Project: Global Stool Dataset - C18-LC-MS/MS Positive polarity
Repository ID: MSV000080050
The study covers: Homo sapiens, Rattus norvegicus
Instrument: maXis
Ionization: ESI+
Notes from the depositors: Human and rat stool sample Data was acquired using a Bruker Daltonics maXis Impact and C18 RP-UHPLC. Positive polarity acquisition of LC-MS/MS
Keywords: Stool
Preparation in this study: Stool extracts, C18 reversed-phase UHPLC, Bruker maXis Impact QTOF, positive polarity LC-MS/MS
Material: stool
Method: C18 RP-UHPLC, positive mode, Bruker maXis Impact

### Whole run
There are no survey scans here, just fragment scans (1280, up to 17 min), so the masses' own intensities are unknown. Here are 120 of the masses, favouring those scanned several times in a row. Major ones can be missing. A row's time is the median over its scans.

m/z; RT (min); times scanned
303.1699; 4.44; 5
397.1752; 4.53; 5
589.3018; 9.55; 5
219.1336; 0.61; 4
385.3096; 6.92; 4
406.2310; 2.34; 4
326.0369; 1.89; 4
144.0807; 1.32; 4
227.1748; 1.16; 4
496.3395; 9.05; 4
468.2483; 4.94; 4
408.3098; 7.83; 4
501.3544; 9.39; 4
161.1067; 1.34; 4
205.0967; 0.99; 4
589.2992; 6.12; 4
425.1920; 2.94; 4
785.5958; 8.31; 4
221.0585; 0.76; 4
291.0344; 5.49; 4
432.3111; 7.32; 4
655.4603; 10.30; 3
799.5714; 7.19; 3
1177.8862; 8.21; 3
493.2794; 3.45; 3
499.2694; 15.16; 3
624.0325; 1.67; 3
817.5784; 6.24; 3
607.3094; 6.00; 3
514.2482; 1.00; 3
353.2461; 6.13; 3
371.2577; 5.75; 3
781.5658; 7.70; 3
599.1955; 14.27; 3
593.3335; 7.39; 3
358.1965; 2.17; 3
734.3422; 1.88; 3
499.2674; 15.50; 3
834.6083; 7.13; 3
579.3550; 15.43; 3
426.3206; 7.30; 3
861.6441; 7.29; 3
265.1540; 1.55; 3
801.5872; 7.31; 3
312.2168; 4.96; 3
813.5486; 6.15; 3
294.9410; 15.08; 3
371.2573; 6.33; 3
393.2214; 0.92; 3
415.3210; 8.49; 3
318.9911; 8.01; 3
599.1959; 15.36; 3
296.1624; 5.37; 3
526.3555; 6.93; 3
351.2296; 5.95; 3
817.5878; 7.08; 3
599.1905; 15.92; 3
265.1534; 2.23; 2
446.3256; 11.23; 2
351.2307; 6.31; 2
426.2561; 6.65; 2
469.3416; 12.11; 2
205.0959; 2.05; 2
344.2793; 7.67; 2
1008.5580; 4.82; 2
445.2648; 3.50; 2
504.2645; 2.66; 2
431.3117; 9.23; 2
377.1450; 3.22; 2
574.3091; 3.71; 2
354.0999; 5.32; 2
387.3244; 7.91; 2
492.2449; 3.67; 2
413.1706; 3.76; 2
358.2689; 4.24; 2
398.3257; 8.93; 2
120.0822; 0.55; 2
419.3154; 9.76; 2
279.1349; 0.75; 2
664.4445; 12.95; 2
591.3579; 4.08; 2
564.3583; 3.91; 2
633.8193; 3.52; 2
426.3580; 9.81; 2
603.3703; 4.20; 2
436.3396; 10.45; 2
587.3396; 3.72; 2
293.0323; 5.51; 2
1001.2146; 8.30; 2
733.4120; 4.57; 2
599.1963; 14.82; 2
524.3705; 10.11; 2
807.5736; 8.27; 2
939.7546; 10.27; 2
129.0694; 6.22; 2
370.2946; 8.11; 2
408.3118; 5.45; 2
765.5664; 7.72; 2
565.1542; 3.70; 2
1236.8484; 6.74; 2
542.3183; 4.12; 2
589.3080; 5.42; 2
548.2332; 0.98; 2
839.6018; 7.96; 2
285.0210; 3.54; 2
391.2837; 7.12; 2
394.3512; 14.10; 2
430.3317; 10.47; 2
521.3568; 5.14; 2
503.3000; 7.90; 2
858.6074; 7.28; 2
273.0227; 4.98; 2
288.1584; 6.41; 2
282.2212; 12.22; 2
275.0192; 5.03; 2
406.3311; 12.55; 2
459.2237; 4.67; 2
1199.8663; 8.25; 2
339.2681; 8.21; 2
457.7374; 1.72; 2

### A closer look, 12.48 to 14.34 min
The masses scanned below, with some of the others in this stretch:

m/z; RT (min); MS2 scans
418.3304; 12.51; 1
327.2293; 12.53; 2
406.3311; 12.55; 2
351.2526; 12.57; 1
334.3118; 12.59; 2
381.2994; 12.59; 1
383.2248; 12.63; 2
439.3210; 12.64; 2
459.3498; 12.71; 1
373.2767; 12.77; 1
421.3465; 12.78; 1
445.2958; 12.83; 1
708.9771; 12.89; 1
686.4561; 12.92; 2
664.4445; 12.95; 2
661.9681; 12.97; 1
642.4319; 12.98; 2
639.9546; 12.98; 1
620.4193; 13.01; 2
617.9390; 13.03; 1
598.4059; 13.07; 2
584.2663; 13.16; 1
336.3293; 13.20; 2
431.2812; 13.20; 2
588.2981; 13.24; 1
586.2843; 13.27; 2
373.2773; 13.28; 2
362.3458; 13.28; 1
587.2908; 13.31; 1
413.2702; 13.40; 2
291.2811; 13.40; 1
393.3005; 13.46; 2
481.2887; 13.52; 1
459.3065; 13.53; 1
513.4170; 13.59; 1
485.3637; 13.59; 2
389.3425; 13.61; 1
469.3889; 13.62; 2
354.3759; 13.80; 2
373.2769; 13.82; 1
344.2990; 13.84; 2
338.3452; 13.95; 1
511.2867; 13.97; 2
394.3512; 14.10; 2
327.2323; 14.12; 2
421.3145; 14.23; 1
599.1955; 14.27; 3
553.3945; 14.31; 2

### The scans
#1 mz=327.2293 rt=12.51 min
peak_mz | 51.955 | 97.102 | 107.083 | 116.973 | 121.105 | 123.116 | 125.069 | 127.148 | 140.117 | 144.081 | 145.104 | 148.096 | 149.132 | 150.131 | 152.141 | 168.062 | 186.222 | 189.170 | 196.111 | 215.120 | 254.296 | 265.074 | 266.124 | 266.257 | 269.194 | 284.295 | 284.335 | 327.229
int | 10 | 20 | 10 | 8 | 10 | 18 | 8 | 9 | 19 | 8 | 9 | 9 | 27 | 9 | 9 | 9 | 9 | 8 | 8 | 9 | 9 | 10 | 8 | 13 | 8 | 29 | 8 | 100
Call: Tentative composition C20H32NaO2+.

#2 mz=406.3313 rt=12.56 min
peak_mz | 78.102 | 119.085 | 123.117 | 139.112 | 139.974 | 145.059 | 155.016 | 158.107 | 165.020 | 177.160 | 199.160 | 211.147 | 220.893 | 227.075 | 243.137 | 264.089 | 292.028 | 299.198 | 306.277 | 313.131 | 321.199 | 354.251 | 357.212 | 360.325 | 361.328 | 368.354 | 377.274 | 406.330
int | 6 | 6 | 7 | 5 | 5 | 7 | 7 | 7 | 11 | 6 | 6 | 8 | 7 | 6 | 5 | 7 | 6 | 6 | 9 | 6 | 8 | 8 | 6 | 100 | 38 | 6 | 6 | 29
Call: Composition C25H44NO3+; not identified further. Confidence 0.96.

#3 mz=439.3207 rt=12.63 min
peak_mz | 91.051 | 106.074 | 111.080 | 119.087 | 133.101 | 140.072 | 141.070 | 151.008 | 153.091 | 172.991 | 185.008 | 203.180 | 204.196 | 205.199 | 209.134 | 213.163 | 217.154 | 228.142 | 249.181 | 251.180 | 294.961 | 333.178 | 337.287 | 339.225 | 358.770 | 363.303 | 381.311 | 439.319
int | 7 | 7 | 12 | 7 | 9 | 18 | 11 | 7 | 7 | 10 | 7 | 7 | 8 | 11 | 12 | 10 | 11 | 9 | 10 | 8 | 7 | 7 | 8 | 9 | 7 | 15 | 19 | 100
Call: Tentative composition C29H43O3+.

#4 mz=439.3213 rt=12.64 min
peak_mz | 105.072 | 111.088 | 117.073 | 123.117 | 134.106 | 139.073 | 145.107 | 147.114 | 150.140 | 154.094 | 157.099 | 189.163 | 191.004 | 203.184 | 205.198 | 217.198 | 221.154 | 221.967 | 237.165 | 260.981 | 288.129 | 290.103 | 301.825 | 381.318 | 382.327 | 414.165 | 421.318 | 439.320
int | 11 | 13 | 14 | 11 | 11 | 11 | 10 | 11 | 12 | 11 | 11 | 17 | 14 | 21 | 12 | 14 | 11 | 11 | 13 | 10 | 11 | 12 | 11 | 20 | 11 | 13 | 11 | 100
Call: Tentative composition C29H43O3+. This scan alone may not settle the call. Much of the strong signal is not assigned to this ion.

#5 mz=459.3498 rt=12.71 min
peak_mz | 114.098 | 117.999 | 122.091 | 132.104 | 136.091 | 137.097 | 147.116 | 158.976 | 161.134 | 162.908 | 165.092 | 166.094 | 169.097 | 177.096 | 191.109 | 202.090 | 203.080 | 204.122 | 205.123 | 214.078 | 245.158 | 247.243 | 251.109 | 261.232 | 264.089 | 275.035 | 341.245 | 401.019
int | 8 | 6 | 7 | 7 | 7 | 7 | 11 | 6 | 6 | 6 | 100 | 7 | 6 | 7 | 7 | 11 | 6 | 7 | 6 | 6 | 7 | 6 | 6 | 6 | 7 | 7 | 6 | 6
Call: By mass alone: 147.116 C11H15+, 137.097 C9H13O+.

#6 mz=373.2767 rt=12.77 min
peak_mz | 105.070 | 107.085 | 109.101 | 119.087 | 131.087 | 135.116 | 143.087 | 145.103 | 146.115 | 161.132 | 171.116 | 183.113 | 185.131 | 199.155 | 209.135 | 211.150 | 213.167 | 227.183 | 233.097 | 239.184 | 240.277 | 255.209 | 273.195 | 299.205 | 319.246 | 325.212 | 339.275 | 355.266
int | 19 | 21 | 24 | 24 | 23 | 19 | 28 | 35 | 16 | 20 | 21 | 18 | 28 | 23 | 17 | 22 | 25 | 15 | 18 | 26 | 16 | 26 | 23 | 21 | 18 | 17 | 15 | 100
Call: Mass differences fit H2O to 355.266, 3 H2O to 319.246. By mass alone: 161.132 C12H17+, 135.116 C10H15+, 109.101 C8H13+, 107.085 C8H11+, 105.070 C8H9+.

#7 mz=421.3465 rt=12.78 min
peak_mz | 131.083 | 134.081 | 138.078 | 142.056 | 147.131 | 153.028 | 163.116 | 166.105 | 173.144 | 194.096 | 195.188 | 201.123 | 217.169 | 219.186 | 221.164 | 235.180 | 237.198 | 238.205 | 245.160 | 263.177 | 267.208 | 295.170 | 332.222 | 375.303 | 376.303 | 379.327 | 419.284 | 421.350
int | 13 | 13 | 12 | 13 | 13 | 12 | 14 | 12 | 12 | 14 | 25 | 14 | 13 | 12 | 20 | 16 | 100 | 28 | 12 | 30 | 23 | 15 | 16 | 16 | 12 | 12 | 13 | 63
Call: Mass differences fit C2H6O to 375.303. By mass alone: 134.081 C5H12NO3+.

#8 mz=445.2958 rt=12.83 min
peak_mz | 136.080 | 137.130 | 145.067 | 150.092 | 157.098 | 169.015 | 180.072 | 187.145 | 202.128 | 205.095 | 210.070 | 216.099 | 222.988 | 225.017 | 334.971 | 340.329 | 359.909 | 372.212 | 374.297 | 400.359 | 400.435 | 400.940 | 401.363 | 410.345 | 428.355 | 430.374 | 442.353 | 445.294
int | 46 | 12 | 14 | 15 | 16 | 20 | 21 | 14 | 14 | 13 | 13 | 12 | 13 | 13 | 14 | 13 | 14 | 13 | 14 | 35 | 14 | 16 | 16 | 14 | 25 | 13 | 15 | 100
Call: By mass alone: 150.092 C9H12NO+.

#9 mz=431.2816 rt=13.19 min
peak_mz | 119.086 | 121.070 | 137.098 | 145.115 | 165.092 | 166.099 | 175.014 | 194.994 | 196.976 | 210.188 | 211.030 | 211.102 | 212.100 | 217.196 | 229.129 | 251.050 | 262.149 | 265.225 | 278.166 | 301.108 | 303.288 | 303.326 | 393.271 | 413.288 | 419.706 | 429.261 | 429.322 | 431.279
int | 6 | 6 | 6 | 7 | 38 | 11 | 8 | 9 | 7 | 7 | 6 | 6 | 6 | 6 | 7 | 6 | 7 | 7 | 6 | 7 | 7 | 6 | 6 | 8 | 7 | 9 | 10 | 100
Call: By mass alone: 119.086 C9H11+.

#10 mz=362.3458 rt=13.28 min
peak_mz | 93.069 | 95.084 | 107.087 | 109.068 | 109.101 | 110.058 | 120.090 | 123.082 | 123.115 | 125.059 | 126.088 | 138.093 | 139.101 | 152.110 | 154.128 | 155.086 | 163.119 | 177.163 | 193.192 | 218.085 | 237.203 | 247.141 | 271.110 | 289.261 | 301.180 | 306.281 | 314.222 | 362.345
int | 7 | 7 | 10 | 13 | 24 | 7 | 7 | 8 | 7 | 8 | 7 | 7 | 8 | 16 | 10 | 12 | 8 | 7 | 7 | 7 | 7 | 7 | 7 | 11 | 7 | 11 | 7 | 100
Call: By mass alone: 155.086 C12H11+, 109.101 C8H13+, 93.069 C7H9+.

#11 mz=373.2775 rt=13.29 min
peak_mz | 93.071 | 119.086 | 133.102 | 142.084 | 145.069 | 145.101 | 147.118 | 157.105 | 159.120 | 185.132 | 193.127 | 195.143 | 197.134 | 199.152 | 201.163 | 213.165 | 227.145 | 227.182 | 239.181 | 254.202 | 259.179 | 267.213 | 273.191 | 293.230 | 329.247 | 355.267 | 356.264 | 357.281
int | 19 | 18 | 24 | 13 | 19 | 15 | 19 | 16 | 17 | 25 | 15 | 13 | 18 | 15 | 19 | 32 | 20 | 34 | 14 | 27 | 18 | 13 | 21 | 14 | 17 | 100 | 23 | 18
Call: Mass differences fit H2O to 355.267. By mass alone: 145.101 C11H13+, 119.086 C9H11+.

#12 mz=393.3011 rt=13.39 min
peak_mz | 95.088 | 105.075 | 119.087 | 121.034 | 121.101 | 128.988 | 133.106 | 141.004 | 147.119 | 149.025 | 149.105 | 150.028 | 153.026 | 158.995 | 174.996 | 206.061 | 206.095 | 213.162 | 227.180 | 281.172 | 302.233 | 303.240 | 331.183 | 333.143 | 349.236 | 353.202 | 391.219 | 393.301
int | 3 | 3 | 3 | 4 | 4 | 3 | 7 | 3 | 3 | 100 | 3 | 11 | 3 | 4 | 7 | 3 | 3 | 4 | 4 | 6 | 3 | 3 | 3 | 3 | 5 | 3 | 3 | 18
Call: Tentative composition C24H41O4+. This scan alone may not settle the call.

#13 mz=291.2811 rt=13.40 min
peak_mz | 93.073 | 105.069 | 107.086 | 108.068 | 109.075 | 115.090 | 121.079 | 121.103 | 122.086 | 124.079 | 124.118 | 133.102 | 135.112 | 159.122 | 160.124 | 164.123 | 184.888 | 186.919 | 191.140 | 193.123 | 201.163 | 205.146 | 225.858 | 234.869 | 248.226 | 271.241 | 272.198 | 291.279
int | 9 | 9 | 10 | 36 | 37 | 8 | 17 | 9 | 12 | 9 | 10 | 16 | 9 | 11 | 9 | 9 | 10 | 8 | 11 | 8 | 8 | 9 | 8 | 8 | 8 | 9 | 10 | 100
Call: By mass alone: 107.086 C8H11+.

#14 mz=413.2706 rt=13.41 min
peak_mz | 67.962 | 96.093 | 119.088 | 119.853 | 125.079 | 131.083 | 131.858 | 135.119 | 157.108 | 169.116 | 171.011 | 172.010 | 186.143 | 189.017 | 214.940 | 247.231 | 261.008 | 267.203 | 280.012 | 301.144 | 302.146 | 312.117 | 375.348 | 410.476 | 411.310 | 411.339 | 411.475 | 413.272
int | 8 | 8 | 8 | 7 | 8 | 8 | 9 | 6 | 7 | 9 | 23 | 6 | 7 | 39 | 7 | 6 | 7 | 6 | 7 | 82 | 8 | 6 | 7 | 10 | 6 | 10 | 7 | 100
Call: By mass alone: 157.108 C6H13N4O+.

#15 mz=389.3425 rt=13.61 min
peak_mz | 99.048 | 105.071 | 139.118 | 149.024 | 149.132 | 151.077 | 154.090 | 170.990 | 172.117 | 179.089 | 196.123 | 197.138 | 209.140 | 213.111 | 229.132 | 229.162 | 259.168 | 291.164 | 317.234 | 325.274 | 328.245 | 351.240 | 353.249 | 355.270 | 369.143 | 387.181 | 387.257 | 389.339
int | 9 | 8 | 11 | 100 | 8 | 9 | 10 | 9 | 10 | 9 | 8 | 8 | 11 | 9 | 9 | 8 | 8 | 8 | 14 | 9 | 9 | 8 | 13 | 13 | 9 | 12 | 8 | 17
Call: By mass alone: 149.132 C11H17+.

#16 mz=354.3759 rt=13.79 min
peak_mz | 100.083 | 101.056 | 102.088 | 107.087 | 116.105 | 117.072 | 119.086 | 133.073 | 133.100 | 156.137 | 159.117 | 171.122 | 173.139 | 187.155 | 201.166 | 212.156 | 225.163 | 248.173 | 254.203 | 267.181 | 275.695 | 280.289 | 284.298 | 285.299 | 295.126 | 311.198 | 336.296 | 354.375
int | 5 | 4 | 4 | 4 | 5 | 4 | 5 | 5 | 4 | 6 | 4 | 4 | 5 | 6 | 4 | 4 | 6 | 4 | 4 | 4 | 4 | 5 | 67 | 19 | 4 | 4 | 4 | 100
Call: By mass alone: 133.100 C10H13+.

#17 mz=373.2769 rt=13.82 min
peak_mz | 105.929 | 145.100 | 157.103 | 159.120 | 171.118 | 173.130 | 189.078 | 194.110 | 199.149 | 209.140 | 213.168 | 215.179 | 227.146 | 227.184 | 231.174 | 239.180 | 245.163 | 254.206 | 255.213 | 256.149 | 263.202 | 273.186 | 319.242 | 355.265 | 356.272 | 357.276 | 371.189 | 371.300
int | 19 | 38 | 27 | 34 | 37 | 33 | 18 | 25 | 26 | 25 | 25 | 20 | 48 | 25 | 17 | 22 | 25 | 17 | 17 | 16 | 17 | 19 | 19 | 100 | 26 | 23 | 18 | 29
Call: Mass differences fit H2O to 355.265. By mass alone: 145.100 C11H13+. Tentative formulas, best first: C21H41O3S+ 0.49.

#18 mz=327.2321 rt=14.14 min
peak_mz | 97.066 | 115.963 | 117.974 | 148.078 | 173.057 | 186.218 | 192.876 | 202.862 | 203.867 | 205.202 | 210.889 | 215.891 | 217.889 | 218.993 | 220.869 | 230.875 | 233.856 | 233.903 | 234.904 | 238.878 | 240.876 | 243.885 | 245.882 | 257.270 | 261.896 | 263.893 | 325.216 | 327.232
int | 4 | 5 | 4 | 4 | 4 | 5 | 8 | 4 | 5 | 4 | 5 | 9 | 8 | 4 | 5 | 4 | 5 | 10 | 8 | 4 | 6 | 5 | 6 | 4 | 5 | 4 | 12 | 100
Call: Tentative composition C22H31O2+.

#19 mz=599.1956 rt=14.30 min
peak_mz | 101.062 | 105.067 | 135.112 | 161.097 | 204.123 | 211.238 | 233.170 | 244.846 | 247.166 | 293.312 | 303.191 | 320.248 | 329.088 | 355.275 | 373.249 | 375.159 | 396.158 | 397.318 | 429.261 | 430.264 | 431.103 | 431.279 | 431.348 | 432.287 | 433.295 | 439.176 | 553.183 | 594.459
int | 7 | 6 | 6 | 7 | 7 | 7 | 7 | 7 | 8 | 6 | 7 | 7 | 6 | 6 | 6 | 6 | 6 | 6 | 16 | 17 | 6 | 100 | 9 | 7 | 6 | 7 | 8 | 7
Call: By mass alone: 135.112 C5H15N2O2+.

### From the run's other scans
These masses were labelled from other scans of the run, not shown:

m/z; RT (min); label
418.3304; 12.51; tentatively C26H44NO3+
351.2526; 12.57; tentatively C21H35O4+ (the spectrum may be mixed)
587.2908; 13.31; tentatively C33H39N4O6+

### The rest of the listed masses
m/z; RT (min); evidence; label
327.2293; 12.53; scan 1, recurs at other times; tentatively C20H32NaO2+ (perhaps background, or a peak's tail)
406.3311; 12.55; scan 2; C25H44NO3+
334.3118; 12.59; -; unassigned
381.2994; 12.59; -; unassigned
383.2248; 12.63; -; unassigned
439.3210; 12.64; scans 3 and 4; tentatively C29H43O3+
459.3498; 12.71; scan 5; unassigned
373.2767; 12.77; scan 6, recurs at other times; unassigned (perhaps background, or a peak's tail)
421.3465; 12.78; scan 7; unassigned
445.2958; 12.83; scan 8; unassigned
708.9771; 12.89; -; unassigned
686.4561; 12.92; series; likely an ethoxylated polymer, one of a series with steps of C2H4O
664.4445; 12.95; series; likely an ethoxylated polymer, one of a series with steps of C2H4O
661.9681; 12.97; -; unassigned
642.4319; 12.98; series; likely an ethoxylated polymer, one of a series with steps of C2H4O
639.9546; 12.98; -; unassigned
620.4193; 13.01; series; likely an ethoxylated polymer, one of a series with steps of C2H4O
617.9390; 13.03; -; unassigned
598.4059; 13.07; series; likely an ethoxylated polymer, one of a series with steps of C2H4O
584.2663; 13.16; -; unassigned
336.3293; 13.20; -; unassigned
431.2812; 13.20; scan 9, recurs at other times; unassigned (perhaps background, or a peak's tail)
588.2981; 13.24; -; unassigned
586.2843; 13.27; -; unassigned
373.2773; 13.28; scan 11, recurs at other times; unassigned (perhaps background, or a peak's tail)
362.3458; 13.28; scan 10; unassigned
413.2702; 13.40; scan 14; unassigned
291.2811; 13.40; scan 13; unassigned
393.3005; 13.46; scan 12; tentatively C24H41O4+
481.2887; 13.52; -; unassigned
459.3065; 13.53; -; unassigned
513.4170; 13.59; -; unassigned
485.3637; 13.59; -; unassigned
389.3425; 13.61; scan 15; unassigned
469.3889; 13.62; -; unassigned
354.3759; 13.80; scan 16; unassigned
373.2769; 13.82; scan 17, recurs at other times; unassigned (perhaps background, or a peak's tail)
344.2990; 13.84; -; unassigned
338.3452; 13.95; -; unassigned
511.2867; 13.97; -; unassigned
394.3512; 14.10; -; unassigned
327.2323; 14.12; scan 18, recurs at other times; tentatively C22H31O2+ (perhaps background, or a peak's tail)
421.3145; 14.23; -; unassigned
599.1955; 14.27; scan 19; unassigned
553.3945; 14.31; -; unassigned